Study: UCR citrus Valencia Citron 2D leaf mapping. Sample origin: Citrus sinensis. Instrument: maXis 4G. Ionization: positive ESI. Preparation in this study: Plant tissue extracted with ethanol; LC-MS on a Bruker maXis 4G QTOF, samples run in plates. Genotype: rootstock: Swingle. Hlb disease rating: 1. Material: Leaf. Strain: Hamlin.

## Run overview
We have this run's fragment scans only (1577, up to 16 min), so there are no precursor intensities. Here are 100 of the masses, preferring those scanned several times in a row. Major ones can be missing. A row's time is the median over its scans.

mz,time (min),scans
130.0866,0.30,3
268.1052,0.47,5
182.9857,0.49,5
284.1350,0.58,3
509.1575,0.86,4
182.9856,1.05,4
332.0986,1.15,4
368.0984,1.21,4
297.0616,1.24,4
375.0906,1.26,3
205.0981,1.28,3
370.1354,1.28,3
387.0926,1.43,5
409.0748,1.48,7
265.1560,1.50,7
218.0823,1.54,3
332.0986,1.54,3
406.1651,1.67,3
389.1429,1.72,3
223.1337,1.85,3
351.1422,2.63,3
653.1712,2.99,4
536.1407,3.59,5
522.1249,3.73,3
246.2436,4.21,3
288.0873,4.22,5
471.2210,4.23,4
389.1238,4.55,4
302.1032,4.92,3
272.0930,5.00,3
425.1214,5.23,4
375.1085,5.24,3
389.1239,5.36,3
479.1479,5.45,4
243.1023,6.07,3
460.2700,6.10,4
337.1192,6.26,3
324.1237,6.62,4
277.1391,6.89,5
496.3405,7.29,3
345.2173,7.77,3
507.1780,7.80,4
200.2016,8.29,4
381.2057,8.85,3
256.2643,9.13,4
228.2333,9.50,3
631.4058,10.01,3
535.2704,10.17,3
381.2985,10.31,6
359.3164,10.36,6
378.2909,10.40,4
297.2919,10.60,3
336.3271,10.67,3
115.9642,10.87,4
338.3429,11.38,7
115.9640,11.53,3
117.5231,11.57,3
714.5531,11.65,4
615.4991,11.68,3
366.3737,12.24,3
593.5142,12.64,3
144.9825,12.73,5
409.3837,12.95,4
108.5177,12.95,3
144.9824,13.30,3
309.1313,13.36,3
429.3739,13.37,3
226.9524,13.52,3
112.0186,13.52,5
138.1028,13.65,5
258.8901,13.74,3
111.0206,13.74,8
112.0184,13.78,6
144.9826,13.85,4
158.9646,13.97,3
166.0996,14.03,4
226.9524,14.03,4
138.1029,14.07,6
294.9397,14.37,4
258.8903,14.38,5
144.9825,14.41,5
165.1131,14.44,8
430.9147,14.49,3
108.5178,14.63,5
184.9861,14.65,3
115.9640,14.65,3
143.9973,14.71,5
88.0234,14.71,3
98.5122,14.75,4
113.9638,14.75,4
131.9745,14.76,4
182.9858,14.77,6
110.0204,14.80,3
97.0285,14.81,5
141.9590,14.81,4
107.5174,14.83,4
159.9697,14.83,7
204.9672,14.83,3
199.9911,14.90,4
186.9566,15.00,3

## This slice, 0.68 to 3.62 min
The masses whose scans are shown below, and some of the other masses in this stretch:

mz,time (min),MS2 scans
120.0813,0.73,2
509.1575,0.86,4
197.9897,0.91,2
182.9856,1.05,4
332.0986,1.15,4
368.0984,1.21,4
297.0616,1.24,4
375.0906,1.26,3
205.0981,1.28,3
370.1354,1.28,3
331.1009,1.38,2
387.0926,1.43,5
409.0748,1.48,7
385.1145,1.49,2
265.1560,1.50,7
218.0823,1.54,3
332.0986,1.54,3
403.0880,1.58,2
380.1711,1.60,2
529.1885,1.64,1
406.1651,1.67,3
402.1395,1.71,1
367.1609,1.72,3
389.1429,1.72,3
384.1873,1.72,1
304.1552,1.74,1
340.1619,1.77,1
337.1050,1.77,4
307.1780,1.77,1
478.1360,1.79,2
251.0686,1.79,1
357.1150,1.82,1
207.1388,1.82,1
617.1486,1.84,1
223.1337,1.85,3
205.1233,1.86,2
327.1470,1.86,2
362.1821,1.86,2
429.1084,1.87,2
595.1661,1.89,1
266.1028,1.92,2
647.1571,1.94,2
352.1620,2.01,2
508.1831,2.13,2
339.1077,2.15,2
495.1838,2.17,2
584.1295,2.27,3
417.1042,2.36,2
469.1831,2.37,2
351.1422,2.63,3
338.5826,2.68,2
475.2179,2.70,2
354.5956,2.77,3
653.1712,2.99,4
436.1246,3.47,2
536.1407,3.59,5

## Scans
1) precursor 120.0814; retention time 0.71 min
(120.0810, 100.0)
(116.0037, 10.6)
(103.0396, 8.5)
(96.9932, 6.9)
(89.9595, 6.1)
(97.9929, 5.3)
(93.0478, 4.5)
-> Ion formula C8H10N+; adduct and structure open. A better scan would help confirm this.

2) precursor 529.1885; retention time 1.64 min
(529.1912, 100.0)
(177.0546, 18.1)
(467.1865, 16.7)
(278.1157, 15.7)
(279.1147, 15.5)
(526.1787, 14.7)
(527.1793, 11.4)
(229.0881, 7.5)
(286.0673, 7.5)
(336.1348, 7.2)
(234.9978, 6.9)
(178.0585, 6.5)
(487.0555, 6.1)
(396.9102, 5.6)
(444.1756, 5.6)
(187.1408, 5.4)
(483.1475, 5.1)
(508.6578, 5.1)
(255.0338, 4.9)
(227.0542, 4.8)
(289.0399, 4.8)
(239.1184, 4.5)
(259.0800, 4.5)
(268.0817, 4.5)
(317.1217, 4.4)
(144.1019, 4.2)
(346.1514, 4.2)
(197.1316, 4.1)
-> Best ion formula, uncertain: C22H34NaO13+. This ion alone may not settle the call. Confidence 0.77.
Annotated peaks:
  m/z 177.0546 C10H9O3+
  m/z 289.0399 C7H13O12+
  m/z 467.1865 C21H32NaO10+
  m/z 483.1475 C20H28NaO12+
  m/z 529.1912 C22H34NaO13+ precursor

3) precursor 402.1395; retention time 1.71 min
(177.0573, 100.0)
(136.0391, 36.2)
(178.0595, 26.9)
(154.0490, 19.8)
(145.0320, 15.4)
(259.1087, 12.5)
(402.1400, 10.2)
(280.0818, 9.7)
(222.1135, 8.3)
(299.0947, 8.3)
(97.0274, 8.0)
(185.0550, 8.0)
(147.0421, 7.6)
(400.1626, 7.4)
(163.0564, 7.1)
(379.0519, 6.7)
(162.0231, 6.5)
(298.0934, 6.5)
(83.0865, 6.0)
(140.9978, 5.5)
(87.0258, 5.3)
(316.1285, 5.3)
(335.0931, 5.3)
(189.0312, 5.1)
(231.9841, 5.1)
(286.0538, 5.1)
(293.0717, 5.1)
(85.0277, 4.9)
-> Likely formula C17H23NO10 ([M+H]+, ion C17H24NO10+). A better scan would help confirm this. Confidence 0.75.
Structure candidates for C17H23NO10 [M+H]+, most likely first:
  CC(C)(OC1OC(COC(=O)c2cc(N)ccc2O)C(O)C(O)C1O)C(=O)O (in silico), p=0.12
  none of these, p=0.88
Annotated peaks:
  m/z 83.0865 C6H11+
  m/z 85.0277 C4H5O2+
  m/z 97.0274 C5H5O2+
  m/z 136.0391 C7H6NO2+
  m/z 154.0490 C7H8NO3+
  m/z 222.1135 C12H16NO3+
  m/z 280.0818 C13H14NO6+
  m/z 286.0538 C11H12NO8+
  m/z 298.0934 C13H16NO7+
  m/z 299.0947 C10H19O10+
  m/z 402.1400 C17H24NO10+ precursor

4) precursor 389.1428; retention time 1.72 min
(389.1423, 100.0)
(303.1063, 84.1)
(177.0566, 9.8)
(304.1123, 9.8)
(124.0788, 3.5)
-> Likely formula C15H26O10 ([M+Na]+, ion C15H26NaO10+). A better scan would help confirm this. Confidence 0.76.

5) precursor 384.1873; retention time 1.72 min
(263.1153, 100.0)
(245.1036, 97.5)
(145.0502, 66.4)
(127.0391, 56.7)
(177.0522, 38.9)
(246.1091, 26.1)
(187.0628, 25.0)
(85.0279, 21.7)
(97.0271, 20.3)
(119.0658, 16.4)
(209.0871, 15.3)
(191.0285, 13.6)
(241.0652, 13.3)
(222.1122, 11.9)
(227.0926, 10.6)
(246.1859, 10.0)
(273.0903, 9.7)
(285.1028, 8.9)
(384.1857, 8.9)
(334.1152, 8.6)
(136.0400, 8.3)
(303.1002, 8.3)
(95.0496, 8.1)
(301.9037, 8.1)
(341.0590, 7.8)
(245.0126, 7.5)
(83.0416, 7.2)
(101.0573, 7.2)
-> Comes out with scan 4, and the two masses fit one molecule, C15H26O10, as [M+Na]+ there and [M+NH4]+ here. The ion is then C15H30NO10+.
Annotated peaks:
  m/z 85.0279 C4H5O2+
  m/z 95.0496 C6H7O+
  m/z 97.0271 C5H5O2+
  m/z 127.0391 C6H7O3+
  m/z 145.0502 C6H9O4+
  m/z 222.1122 C12H16NO3+
  m/z 384.1857 C15H30NO10+ precursor

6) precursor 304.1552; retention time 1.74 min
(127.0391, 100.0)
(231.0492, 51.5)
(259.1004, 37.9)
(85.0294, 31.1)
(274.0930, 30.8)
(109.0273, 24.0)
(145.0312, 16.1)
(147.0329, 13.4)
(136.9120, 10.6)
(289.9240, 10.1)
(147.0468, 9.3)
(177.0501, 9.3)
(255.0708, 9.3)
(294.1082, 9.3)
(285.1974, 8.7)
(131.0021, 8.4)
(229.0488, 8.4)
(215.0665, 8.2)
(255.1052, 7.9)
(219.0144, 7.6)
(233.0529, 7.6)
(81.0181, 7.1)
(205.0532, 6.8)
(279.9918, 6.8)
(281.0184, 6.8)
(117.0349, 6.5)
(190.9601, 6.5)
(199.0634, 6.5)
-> Best ion formula, uncertain: C17H22NO4+. A better scan would help confirm this.

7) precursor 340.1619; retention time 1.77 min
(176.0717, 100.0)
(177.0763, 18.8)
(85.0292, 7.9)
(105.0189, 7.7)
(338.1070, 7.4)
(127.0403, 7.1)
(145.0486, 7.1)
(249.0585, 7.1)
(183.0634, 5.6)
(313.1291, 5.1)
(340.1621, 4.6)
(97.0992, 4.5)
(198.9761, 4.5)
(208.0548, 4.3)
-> Candidate ion formulas, none certain: C13H26NO9+ 0.09. Small ions: 85.0292 C4H5O2+.

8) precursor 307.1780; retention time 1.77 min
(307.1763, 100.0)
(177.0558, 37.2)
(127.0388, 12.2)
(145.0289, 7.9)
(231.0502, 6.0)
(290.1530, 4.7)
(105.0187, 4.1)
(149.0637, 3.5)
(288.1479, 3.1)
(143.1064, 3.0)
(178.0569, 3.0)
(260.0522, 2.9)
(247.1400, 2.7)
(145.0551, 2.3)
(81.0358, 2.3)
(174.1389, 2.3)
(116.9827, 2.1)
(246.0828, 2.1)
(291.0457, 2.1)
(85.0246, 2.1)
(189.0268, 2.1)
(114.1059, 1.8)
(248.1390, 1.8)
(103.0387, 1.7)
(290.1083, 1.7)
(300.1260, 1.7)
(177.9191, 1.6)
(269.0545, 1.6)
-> Best ion formula, uncertain: C15H23N4O3+. Confidence 0.63. Class: Cinnamic acids and derivatives.
Structure candidates for C15H22N4O3 [M+H]+, most likely first:
  Feruloyl agmatine, COc1cc(C=CC(=O)NCCCCNC(=N)N)ccc1O, p=0.14
  none of these, p=0.86
Annotated peaks:
  m/z 103.0387 C4H7O3+
  m/z 105.0187 C4HN4+
  m/z 127.0388 C6H7O3+
  m/z 143.1064 C8H15O2+
  m/z 145.0289 C9H5O2+
  m/z 177.0558 C10H9O3+
  m/z 248.1390 C13H18N3O2+
  m/z 307.1763 C15H23N4O3+ precursor

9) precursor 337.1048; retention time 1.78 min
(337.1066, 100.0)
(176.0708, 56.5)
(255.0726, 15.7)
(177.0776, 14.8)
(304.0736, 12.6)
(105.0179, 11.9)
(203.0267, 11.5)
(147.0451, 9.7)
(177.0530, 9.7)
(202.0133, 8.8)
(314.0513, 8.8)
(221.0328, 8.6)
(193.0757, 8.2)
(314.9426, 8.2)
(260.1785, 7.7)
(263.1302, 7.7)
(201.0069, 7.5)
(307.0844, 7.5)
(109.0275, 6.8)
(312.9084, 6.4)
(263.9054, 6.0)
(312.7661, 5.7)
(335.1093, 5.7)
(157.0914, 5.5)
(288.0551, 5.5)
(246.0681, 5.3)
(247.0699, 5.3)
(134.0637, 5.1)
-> Best ion formula, uncertain: C18H18NaO5+. A better scan would help confirm this.

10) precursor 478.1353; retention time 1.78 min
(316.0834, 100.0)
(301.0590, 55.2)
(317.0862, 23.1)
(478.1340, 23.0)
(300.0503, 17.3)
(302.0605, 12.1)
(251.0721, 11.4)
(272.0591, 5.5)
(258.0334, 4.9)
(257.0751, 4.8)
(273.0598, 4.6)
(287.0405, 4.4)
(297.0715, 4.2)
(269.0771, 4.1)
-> Best ion formula, uncertain: C22H24NO11+. Confidence 0.58.
Annotated peaks:
  m/z 272.0591 C7H14NO10+
  m/z 273.0598 C11H13O8+
  m/z 287.0405 C11H11O9+
  m/z 300.0503 C15H10NO6+
  m/z 316.0834 C16H14NO6+
  m/z 478.1340 C22H24NO11+ precursor

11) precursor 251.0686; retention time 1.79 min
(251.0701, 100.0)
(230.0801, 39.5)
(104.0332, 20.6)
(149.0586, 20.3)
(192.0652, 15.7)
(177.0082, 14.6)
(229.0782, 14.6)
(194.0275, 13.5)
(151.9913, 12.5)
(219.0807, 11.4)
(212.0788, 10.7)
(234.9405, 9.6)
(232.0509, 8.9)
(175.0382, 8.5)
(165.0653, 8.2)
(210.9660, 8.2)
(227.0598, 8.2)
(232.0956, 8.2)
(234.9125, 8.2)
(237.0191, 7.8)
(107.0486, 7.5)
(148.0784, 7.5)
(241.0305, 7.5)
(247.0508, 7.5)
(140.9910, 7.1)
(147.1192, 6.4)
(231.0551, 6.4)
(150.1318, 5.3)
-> Best ion formula, uncertain: C14H12NaO3+. This ion alone may not settle the call. Some main peaks are unassigned, so the spectrum may be mixed.

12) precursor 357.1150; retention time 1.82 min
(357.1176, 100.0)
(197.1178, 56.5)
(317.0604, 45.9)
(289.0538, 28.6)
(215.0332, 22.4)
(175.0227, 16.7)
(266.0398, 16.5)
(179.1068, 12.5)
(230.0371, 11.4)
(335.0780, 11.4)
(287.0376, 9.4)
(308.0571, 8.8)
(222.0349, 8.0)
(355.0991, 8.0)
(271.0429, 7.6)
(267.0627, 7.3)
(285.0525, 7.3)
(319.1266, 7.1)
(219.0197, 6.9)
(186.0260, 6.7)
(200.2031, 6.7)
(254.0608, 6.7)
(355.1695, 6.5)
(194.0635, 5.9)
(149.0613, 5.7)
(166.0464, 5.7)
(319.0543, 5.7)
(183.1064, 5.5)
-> Likely formula C14H22O9 ([M+Na]+, ion C14H22NaO9+). A better scan would help confirm this. Confidence 0.80.
Annotated peaks:
  m/z 179.1068 C11H15O2+
  m/z 197.1178 C11H17O3+
  m/z 215.0332 C12H7O4+
  m/z 287.0376 C9H12NaO9+
  m/z 289.0538 C9H14NaO9+
  m/z 357.1176 C14H22NaO9+ precursor

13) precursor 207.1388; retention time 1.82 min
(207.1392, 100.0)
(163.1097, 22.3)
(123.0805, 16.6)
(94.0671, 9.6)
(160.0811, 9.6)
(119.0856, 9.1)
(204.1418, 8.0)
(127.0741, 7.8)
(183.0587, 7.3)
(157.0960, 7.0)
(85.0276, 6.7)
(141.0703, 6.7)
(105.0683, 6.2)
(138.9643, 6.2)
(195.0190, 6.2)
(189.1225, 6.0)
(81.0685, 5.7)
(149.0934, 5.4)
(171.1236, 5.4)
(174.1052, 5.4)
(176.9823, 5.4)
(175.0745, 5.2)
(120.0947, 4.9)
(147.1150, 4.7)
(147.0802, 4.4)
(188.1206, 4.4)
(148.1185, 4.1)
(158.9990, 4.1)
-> Ion formula C13H19O2+; adduct and structure open. A better scan would help confirm this.

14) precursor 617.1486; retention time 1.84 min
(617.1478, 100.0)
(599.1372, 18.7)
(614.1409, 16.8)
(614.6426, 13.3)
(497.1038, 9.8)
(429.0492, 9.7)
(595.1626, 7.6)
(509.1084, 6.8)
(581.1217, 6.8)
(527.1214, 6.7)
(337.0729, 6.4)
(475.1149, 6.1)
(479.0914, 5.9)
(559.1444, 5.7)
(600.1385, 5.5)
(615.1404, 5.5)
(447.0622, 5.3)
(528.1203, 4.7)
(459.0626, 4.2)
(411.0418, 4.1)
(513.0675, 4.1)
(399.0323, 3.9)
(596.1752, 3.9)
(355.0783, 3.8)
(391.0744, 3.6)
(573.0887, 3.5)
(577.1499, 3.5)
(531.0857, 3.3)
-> Tentatively Vicenin 2, O=c1cc(-c2ccc(O)cc2)oc2c(C3OC(CO)C(O)C(O)C3O)c(O)c(C3OC(CO)C(O)C(O)C3O)c(O)c12 (C27H30O15, [M+Na]+). Confidence 0.56. Class: Flavonoids. A better scan would help confirm this.
Structure candidates for C27H30O15 [M+Na]+, most likely first:
  Vicenin 2, O=c1cc(-c2ccc(O)cc2)oc2c(C3OC(CO)C(O)C(O)C3O)c(O)c(C3OC(CO)C(O)C(O)C3O)c(O)c12, p=0.56
  none of these, p=0.44
Annotated peaks:
  m/z 391.0744 C11H19O15+
  m/z 411.0418 C13H15O15+
  m/z 479.0914 C23H20NaO10+
  m/z 527.1214 C26H23O12+
  m/z 573.0887 C24H22NaO15+
  m/z 599.1372 C27H28NaO14+
  m/z 617.1478 C27H30NaO15+ precursor

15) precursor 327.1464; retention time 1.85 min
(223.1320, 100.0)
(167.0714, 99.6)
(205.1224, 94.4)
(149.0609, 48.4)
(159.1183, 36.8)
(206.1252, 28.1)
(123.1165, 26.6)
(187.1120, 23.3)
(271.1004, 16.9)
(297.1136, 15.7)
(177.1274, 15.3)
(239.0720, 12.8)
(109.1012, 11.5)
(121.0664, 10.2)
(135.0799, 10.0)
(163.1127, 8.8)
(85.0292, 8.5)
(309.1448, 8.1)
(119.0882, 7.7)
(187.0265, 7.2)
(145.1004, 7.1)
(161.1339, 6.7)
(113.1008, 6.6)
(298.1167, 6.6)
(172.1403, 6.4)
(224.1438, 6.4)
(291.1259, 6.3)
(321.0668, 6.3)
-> Best ion formula, uncertain: C16H23O7+. Confidence 0.74.
Annotated peaks:
  m/z 85.0292 C4H5O2+
  m/z 109.1012 C8H13+
  m/z 123.1165 C9H15+
  m/z 135.0799 C9H11O+
  m/z 145.1004 C11H13+
  m/z 149.0609 C9H9O2+
  m/z 163.1127 C11H15O+
  m/z 167.0714 C9H11O3+
  m/z 177.1274 C12H17O+
  m/z 187.1120 C13H15O+
  m/z 205.1224 C13H17O2+
  m/z 223.1320 C13H19O3+
  m/z 239.0720 C15H11O3+

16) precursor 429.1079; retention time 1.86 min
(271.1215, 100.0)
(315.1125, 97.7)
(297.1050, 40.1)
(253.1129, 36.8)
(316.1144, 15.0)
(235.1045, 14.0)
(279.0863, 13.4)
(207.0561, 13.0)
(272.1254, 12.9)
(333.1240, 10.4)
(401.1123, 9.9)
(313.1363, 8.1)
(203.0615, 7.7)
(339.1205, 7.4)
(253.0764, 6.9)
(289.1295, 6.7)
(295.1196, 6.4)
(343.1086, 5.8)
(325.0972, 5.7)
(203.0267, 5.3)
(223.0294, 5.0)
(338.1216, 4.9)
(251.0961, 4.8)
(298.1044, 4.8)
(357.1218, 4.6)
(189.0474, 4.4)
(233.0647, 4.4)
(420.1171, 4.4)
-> Candidate ion formulas, none certain: C16H21N4O8S+ 0.14.

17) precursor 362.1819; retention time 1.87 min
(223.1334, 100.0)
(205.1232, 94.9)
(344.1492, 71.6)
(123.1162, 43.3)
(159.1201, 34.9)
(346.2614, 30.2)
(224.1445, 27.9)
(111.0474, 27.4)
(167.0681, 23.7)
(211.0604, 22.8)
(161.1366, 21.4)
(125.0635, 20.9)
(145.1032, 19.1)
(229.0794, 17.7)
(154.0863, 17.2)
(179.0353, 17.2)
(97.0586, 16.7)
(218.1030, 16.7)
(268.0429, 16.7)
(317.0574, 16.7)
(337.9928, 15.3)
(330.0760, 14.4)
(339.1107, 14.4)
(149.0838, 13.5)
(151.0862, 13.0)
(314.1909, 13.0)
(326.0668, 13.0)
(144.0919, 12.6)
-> Ion formula C16H28NO8+; adduct and structure open. A better scan would help confirm this.

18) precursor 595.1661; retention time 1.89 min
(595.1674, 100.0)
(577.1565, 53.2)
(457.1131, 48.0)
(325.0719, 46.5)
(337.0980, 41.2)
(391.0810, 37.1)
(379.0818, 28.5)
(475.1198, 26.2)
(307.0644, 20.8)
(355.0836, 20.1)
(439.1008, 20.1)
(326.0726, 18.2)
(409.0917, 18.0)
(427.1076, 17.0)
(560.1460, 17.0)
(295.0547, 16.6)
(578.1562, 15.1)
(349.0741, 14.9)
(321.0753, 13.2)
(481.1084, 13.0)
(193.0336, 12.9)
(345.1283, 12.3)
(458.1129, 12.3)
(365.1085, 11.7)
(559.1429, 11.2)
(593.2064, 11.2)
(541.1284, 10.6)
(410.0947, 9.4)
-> Comes out with scan 14, and together they fit one molecule, C27H30O15, as [M+Na]+ there and [M+H]+ here. Formula C27H30O15, ion [M+H]+. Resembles Vicenin 2 (OCC1OC(c2c(O)c(C3OC(CO)C(O)C(O)C3O)c3oc(-c4ccc(O)cc4)cc(=O)c3c2O)C(O)C(O)C1O) but not peak for peak; possibly an isomer. The isomer 5,7-dihydroxy-3-(4-hydroxyphenyl)-6,8-bis[3,4,5-trihydroxy-6-(hydroxymethyl)oxan-2-yl]chromen-4-one (O=c1c(-c2ccc(O)cc2)coc2c(C3OC(CO)C(O)C(O)C3O)c(O)c(C3OC(CO)C(O)C(O)C3O)c(O)c12) fits about as well. Class: Flavonoids.
Annotated peaks:
  m/z 307.0644 C11H15O10+
  m/z 321.0753 C19H13O5+
  m/z 325.0719 C18H13O6+
  m/z 349.0741 C13H17O11+
  m/z 457.1131 C23H21O10+
  m/z 475.1198 C23H23O11+
  m/z 481.1084 C25H21O10+
  m/z 559.1429 C27H27O13+
  m/z 577.1565 C27H29O14+
  m/z 595.1674 C27H31O15+ precursor

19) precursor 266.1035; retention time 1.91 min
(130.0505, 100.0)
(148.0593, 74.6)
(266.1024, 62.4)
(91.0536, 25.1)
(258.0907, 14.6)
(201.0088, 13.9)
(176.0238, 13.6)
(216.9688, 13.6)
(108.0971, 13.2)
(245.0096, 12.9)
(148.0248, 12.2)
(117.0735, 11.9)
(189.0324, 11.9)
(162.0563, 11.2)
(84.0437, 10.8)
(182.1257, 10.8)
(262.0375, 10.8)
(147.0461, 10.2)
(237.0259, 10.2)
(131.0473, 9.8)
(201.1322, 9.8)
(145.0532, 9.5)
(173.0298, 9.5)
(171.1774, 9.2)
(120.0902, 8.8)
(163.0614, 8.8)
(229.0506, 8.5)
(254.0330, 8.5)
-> Likely formula C13H15NO5 ([M+H]+, ion C13H16NO5+). Confidence 0.93. Class: Carboxylic acids and derivatives.
Structure candidates for C13H15NO5 [M+H]+, most likely first:
  N-Phenylacetylglutamic acid, O=C(O)CCC(NC(=O)Cc1ccccc1)C(=O)O, p=0.43
  none of these, p=0.57
Annotated peaks:
  m/z 84.0437 C4H6NO+
  m/z 91.0536 C7H7+
  m/z 130.0505 C5H8NO3+
  m/z 148.0248 C4H6NO5+
  m/z 148.0593 C5H10NO4+
  m/z 163.0614 C6H11O5+
  m/z 266.1024 C13H16NO5+ precursor

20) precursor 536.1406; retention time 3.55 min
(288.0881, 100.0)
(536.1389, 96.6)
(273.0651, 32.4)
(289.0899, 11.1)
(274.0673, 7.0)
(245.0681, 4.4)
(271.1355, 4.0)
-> Likely formula C24H25NO13 ([M+H]+, ion C24H26NO13+). Confidence 0.94.
Annotated peaks:
  m/z 288.0881 C15H14NO5+
  m/z 536.1389 C24H26NO13+ precursor

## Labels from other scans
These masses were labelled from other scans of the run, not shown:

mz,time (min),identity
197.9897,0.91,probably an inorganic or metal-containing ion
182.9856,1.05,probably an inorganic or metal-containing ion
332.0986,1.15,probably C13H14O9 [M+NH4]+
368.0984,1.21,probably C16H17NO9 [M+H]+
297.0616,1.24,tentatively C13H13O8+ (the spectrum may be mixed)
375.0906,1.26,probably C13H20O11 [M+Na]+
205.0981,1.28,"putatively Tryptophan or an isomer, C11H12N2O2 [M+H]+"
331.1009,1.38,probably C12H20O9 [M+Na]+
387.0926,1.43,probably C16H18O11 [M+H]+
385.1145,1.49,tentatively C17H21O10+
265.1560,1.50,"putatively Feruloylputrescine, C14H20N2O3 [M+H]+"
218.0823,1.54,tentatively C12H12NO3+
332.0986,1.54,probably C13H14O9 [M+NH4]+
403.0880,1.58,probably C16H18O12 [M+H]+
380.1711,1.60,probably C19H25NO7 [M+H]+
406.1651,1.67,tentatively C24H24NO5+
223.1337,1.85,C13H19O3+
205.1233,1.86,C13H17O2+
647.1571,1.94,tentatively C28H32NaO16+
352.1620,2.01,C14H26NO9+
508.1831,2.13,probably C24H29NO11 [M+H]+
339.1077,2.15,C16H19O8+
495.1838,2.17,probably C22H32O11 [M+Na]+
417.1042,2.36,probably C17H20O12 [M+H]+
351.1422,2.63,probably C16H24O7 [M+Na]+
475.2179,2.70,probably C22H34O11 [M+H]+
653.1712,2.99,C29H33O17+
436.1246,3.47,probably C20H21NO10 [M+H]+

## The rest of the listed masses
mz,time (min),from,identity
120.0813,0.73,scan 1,probably C8H10N+
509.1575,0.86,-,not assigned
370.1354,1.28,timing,probably [M+NH4]+ of the molecule that gives 375.0906 (C13H20O11)
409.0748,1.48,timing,probably [M+Na]+ of the molecule that gives 387.0926 (C16H18O11)
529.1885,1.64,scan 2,tentatively C22H34NaO13+
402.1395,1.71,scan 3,probably C17H23NO10 [M+H]+
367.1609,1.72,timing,probably [M+H]+ of the molecule that gives 389.1429 (C15H26O10)
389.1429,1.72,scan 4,probably C15H26O10 [M+Na]+
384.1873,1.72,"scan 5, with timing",probably [M+NH4]+ of the molecule that gives 389.1429 (C15H26O10)
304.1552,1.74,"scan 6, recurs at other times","tentatively C17H22NO4+ (perhaps background, or a peak's tail)"
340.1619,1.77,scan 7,not assigned
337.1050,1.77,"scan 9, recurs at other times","tentatively C18H18NaO5+ (perhaps background, or a peak's tail)"
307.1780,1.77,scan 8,tentatively C15H23N4O3+
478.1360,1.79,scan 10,tentatively C22H24NO11+
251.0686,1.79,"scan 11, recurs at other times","tentatively C14H12NaO3+ (the spectrum may be mixed) (perhaps background, or a peak's tail)"
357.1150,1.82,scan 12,probably C14H22O9 [M+Na]+
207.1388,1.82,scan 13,probably C13H19O2+
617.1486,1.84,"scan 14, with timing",probably [M+Na]+ of the molecule that gives 595.1661 (tentatively Vicenin 2 or an isomer)
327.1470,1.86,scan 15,tentatively C16H23O7+
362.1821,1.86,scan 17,probably C16H28NO8+
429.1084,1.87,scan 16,not assigned
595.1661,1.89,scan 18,"tentatively Vicenin 2 or an isomer, C27H30O15 [M+H]+"
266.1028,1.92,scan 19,probably C13H15NO5 [M+H]+
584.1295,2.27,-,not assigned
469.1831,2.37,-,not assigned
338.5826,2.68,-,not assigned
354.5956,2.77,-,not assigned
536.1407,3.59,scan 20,probably C24H25NO13 [M+H]+

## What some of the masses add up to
- At 1.26 min, 2 masses probably come from one molecule, C13H20O11: 375.0906 [M+Na]+ and 370.1354 [M+NH4]+.
- At 1.43 min, 2 masses probably come from one molecule, C16H18O11: 387.0926 [M+H]+ and 409.0748 [M+Na]+.
- At 1.72 min, 3 masses probably come from one molecule, C15H26O10: 389.1429 [M+Na]+, 367.1609 [M+H]+ and 384.1873 [M+NH4]+.
- At 1.89 min, 2 masses probably come from one molecule, tentatively Vicenin 2 or an isomer (C27H30O15): 595.1661 [M+H]+ and 617.1486 [M+Na]+.